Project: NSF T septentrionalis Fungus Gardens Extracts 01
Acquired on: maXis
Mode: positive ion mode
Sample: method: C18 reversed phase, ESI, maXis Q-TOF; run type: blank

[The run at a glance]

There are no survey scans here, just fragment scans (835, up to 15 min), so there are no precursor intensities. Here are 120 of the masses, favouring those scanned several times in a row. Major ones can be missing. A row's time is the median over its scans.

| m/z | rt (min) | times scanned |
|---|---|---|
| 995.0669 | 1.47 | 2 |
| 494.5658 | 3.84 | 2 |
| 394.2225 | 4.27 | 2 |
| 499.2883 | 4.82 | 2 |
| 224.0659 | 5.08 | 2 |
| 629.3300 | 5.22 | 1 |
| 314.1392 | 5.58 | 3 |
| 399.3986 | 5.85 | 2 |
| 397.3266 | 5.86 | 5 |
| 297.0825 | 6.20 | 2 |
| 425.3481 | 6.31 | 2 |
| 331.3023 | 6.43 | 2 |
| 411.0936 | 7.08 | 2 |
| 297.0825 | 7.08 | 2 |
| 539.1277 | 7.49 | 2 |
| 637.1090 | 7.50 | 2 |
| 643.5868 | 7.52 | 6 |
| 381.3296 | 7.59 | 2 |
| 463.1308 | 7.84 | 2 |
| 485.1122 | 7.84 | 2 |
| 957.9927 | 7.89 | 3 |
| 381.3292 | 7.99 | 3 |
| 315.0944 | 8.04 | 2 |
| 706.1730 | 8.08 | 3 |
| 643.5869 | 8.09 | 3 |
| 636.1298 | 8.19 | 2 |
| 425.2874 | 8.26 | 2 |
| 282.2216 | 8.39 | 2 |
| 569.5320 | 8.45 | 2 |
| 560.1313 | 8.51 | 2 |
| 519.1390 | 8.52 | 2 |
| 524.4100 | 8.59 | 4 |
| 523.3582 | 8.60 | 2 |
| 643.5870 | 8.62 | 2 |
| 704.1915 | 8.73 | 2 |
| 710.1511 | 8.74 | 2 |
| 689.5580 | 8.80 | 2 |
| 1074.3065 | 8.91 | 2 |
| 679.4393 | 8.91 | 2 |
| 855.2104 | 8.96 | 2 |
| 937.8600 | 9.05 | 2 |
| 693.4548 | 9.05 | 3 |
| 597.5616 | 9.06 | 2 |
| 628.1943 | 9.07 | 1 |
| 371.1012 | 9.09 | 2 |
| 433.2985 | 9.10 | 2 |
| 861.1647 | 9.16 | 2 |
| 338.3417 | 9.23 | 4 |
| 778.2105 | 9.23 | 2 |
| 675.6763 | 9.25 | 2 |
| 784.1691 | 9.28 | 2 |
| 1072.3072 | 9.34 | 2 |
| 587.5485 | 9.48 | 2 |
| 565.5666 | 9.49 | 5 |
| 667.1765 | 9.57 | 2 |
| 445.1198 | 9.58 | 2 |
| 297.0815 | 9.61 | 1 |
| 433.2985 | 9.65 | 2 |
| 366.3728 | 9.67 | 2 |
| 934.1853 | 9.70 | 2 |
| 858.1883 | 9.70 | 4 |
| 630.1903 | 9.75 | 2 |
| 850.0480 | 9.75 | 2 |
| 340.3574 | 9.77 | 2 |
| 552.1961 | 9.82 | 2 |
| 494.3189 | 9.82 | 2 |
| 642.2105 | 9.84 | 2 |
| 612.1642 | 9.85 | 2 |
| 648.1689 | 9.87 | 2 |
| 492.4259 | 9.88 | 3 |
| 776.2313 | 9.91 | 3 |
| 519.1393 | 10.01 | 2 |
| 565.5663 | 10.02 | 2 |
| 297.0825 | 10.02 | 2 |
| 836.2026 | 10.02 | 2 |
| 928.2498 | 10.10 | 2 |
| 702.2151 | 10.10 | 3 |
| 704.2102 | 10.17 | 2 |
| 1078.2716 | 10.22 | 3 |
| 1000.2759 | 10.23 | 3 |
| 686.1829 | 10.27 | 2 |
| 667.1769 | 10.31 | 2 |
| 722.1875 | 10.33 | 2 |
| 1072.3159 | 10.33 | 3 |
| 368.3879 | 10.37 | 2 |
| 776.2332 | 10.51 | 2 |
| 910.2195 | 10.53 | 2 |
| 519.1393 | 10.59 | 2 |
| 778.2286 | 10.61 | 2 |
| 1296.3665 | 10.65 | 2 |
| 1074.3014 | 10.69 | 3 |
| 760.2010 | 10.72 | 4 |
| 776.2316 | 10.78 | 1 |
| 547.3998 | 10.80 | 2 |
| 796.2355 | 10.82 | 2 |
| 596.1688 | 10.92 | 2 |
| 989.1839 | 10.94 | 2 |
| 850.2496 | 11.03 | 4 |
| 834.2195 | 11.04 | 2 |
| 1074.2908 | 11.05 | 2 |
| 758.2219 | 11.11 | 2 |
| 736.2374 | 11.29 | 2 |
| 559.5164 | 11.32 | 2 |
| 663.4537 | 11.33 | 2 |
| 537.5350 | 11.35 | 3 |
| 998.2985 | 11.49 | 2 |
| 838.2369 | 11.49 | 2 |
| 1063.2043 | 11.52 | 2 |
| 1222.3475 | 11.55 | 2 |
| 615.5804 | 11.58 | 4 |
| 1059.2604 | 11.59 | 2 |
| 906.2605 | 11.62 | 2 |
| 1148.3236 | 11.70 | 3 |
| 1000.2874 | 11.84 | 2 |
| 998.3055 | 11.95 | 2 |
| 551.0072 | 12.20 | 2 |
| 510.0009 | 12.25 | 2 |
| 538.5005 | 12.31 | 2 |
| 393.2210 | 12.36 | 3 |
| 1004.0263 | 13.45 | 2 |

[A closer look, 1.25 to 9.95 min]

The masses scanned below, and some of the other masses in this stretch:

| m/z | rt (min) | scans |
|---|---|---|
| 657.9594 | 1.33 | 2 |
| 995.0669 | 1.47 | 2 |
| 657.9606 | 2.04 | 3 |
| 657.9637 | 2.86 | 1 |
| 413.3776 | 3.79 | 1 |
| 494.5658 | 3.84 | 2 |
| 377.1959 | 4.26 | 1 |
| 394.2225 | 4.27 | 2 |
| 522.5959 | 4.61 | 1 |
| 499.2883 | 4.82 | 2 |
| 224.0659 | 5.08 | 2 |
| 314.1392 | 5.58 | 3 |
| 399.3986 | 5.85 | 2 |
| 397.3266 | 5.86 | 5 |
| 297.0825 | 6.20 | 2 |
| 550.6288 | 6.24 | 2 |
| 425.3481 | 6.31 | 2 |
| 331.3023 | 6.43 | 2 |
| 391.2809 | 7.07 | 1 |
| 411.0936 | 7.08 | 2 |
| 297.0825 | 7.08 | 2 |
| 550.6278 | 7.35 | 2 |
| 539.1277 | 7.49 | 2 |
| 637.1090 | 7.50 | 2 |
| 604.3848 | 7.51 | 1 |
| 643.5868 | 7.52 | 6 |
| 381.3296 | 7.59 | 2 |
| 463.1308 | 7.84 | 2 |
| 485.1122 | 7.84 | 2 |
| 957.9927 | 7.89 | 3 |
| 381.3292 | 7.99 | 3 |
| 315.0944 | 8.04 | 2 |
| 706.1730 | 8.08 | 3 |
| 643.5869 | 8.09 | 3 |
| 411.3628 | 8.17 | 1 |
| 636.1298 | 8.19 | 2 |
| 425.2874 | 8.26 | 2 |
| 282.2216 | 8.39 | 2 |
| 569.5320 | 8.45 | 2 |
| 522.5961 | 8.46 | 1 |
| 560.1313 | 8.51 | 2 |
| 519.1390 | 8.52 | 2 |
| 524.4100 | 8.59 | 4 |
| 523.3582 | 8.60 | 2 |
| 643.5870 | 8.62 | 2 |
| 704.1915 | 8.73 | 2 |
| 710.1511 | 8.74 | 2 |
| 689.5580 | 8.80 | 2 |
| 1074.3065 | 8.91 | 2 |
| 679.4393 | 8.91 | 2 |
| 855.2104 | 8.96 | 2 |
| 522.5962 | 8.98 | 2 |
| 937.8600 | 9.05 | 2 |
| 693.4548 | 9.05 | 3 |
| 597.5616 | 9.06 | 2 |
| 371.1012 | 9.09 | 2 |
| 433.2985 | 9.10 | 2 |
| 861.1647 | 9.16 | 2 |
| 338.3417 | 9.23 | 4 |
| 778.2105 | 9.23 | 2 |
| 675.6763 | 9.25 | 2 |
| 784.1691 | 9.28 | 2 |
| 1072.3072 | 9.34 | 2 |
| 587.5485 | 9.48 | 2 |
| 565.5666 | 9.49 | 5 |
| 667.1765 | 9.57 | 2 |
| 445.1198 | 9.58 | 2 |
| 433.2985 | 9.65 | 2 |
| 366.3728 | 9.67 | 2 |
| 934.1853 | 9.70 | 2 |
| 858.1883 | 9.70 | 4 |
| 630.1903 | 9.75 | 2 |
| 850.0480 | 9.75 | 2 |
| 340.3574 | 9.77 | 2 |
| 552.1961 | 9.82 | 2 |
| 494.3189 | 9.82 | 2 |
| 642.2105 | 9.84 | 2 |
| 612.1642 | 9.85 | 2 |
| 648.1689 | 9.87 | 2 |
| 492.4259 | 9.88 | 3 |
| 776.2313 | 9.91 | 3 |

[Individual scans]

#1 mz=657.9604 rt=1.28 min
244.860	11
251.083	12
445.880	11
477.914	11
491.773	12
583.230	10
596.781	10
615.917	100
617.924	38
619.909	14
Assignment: Reads as inorganic or metal-containing ion.

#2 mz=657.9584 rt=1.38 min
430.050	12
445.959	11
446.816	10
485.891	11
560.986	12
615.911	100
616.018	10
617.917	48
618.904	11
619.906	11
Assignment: Reads as inorganic or metal-containing ion.

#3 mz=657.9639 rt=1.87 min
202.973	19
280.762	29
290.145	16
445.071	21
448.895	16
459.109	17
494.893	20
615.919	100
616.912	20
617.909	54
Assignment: Reads as inorganic or metal-containing ion.

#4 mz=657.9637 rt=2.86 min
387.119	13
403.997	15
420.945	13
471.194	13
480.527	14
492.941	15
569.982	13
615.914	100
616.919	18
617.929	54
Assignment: Reads as inorganic or metal-containing ion.

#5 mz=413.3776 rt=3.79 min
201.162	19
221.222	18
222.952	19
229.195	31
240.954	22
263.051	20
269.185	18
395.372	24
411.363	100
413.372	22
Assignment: The ion is C29H49O+. Some main peaks are unassigned, so the spectrum may be mixed.

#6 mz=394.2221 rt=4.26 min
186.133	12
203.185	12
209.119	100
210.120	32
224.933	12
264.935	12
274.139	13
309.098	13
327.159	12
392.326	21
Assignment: Tentative composition C21H32NO6+. Some main peaks are unassigned, so the spectrum may be mixed.

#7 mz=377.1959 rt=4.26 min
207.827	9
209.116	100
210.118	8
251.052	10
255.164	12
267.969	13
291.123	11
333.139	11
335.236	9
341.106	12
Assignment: Tentatively Bisphenol A bis(2,3-dihydroxypropyl) ether, CC(C)(c1ccc(OCC(O)CO)cc1)c1ccc(OCC(O)CO)cc1 (C21H28O6, [M+H]+).
Peak assignments:
  m/z 209.116 C12H17O3+
  m/z 291.123 C16H19O5+ loss of C5H10O
Candidates for C21H28O6 [M+H]+, with the chance of each:
  Bisphenol A bis(2,3-dihydroxypropyl) ether, CC(C)(c1ccc(OCC(O)CO)cc1)c1ccc(OCC(O)CO)cc1, p=0.56
  other, p=0.44

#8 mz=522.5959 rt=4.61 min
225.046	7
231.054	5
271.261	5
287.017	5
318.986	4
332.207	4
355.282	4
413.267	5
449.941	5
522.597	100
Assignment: Tentative composition C36H76N+.

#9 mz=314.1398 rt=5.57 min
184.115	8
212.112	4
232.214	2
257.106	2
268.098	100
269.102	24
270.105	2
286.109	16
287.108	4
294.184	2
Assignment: Neutral losses: C2H4 to 286.109, C2H6O to 268.098. Formula: undetermined. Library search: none.

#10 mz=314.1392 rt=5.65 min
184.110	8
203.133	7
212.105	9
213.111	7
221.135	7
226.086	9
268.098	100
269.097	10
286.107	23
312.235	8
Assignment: Tentative composition C18H20NO4+. A better scan would help confirm this.

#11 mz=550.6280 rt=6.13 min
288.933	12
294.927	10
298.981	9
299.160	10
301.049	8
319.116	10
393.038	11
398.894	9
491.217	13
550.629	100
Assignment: Tentative composition C38H80N+.

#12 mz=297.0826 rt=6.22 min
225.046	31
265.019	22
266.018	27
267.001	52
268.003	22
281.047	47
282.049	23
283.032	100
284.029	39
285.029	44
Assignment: Reads as siloxane background ion. A better scan would help confirm this.

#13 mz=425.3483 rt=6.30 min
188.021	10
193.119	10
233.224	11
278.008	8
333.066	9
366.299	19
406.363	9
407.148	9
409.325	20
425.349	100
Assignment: The ion is C23H45N4O3+. A better scan would help confirm this.

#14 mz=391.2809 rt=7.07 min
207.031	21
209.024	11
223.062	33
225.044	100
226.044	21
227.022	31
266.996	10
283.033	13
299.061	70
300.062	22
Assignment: Reads as siloxane background ion.

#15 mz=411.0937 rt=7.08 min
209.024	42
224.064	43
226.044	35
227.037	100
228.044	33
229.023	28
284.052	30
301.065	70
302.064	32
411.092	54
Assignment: Tentative composition C20H15F3N2NaO3+. Another ion of the same compound would help confirm this.
Peak assignments:
  m/z 301.065 C15H12F2NaO3+
  m/z 411.092 precursor

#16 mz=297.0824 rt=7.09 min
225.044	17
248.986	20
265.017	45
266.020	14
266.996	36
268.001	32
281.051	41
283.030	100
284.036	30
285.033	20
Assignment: Reads as siloxane background ion. A better scan would help confirm this.

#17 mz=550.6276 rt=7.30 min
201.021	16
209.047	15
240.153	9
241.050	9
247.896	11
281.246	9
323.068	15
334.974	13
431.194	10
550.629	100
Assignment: Tentative composition C38H80N+.

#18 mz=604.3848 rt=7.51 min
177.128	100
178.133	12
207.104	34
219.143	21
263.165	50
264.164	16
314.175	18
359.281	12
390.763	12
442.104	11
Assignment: Tentative composition C34H54NO8+.
Peak assignments:
  m/z 177.128 C12H17O+
  m/z 207.104 C15H13N+•
  m/z 263.165 C16H23O3+
  m/z 314.175 C19H24NO3+
  m/z 359.281 C23H37NO2+•

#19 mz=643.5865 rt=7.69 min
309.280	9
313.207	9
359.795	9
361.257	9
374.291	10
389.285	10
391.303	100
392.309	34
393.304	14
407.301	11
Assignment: Tentative composition C39H79O6+.
Peak assignments:
  m/z 309.280 C20H37O2+
  m/z 361.257 C19H37O6+
  m/z 391.303 C21H43O6+

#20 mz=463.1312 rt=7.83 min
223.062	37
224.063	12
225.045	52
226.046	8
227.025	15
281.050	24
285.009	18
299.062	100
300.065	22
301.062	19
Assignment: Formula: undetermined. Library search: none.

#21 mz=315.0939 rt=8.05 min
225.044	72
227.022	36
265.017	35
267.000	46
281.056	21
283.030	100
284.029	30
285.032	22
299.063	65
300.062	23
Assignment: Reads as siloxane background ion.

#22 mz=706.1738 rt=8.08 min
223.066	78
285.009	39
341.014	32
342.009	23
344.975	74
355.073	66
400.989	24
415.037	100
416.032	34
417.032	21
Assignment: Reads as siloxane background ion. A better scan would help confirm this.

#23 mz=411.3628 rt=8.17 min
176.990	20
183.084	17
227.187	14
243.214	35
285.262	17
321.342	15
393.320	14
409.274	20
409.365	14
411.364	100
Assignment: Tentative composition C29H47O+. A better scan would help confirm this. Some main peaks are unassigned, so the spectrum may be mixed.

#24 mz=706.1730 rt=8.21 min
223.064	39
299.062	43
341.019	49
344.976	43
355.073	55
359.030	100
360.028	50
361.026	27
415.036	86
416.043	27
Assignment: Reads as siloxane background ion.

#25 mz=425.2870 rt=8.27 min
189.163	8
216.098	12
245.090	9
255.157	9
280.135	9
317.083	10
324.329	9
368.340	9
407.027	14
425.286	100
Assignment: Tentative composition C22H42NaO6+. Another ion of the same compound would help confirm this.

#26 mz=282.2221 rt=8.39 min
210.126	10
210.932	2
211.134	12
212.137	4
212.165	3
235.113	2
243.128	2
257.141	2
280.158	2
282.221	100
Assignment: Tentative composition C20H28N+.

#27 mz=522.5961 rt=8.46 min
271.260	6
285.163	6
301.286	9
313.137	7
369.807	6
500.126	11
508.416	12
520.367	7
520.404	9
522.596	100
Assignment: Tentative composition C36H76N+.

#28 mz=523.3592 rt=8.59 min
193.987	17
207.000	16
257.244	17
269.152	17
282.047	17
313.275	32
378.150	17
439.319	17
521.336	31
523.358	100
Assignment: Tentative composition C28H52NaO7+. Another ion of the same compound would help confirm this.

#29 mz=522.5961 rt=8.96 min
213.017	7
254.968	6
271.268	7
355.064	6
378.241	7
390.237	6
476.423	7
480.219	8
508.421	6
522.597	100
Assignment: Tentative composition C36H76N+.

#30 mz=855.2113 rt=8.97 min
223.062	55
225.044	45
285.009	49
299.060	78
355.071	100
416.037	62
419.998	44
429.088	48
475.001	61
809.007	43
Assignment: Tentative composition C42H40NaO18+. A better scan would help confirm this.

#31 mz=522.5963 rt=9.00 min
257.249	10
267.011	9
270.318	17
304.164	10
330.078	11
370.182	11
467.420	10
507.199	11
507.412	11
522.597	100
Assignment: Tentative composition C36H76N+.

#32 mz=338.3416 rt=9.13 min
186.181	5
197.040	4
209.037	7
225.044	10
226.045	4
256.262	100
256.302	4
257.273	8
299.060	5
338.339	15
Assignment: The ion is C22H44NO+. A better scan would help confirm this.

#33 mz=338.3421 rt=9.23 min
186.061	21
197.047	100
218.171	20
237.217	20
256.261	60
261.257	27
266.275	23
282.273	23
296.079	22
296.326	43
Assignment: The ion is C22H44NO+. A better scan would help confirm this. Some main peaks are unassigned, so the spectrum may be mixed.

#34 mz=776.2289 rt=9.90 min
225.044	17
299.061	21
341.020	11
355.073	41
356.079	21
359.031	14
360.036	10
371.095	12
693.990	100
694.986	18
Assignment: Reads as siloxane background ion. A better scan would help confirm this.

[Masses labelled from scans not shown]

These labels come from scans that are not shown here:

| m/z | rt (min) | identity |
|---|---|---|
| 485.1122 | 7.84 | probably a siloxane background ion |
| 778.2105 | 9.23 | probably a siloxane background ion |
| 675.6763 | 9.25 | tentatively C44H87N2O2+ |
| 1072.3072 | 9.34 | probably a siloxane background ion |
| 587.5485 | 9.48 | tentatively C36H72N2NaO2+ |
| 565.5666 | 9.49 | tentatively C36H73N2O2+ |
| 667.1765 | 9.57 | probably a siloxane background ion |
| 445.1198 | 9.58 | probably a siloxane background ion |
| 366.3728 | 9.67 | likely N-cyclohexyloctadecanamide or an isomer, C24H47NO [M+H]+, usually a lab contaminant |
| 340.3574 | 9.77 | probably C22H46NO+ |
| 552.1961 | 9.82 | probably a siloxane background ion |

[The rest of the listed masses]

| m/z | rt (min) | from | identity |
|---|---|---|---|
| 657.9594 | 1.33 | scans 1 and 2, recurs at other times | probably an inorganic or metal-containing ion (perhaps background, or a peak's tail) |
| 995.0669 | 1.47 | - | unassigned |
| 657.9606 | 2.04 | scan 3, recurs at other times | probably an inorganic or metal-containing ion (perhaps background, or a peak's tail) |
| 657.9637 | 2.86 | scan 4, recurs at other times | probably an inorganic or metal-containing ion (perhaps background, or a peak's tail) |
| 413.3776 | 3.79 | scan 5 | probably C29H49O+ (the spectrum may be mixed) |
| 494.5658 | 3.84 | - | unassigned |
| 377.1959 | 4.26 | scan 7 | tentatively Bisphenol A bis(2,3-dihydroxypropyl) ether, C21H28O6 [M+H]+, usually a lab contaminant |
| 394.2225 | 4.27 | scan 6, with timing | probably [M+NH4]+ of the molecule that gives 377.1959 (tentatively Bisphenol A bis(2,3-dihydroxypropyl) ether), usually a lab contaminant |
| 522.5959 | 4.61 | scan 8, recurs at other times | tentatively C36H76N+ (perhaps background, or a peak's tail) |
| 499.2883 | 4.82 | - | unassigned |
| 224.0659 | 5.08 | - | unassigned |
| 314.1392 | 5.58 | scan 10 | tentatively C18H20NO4+ |
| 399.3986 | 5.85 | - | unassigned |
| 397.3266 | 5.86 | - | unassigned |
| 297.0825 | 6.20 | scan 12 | probably a siloxane background ion |
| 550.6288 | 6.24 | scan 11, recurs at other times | tentatively C38H80N+ (perhaps background, or a peak's tail) |
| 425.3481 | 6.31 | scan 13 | probably C23H45N4O3+ |
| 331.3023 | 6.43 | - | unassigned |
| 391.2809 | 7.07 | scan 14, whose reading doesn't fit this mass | unassigned |
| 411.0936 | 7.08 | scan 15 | tentatively C20H15F3N2NaO3+ |
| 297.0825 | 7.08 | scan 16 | probably a siloxane background ion |
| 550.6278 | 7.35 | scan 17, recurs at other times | tentatively C38H80N+ (perhaps background, or a peak's tail) |
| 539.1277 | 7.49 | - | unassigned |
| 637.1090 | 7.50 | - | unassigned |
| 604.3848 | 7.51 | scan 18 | tentatively C34H54NO8+ |
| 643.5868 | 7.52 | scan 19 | tentatively C39H79O6+ |
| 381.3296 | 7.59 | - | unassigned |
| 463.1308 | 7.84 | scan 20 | unassigned |
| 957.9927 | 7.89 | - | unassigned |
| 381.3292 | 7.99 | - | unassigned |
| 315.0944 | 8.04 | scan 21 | probably a siloxane background ion |
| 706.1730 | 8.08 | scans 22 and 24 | probably a siloxane background ion |
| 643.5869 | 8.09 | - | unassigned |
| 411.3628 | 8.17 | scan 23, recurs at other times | tentatively C29H47O+ (the spectrum may be mixed) (perhaps background, or a peak's tail) |
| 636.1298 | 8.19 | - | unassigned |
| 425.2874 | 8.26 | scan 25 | tentatively C22H42NaO6+ |
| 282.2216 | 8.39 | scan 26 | tentatively C20H28N+ |
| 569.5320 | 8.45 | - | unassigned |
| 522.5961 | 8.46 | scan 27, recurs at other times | tentatively C36H76N+ (perhaps background, or a peak's tail) |
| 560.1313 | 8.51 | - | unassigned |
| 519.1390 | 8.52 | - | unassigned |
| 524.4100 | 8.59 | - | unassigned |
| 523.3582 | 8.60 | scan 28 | tentatively C28H52NaO7+ |
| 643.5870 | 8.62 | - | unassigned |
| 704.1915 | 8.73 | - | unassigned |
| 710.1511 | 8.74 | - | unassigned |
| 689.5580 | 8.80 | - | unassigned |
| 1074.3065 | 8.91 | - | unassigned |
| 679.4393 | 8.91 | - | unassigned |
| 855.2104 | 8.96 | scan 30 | tentatively C42H40NaO18+ |
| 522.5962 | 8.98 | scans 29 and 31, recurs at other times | tentatively C36H76N+ (perhaps background, or a peak's tail) |
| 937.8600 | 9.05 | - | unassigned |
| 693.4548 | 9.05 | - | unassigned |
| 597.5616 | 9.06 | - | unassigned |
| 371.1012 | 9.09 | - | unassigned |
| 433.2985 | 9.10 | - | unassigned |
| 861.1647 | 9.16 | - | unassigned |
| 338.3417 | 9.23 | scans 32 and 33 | probably C22H44NO+ |
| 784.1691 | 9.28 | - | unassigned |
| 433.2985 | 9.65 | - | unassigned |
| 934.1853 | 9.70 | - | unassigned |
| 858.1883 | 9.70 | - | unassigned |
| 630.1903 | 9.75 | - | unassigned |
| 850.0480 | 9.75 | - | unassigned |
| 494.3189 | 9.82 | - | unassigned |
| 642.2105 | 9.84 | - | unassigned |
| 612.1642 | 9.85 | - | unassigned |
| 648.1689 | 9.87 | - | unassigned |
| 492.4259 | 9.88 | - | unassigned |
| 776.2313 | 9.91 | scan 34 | probably a siloxane background ion |

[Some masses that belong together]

- At 4.26 min, 2 masses probably come from one molecule, tentatively Bisphenol A bis(2,3-dihydroxypropyl) ether (C21H28O6), usually a lab contaminant: 377.1959 [M+H]+ and 394.2225 [M+NH4]+.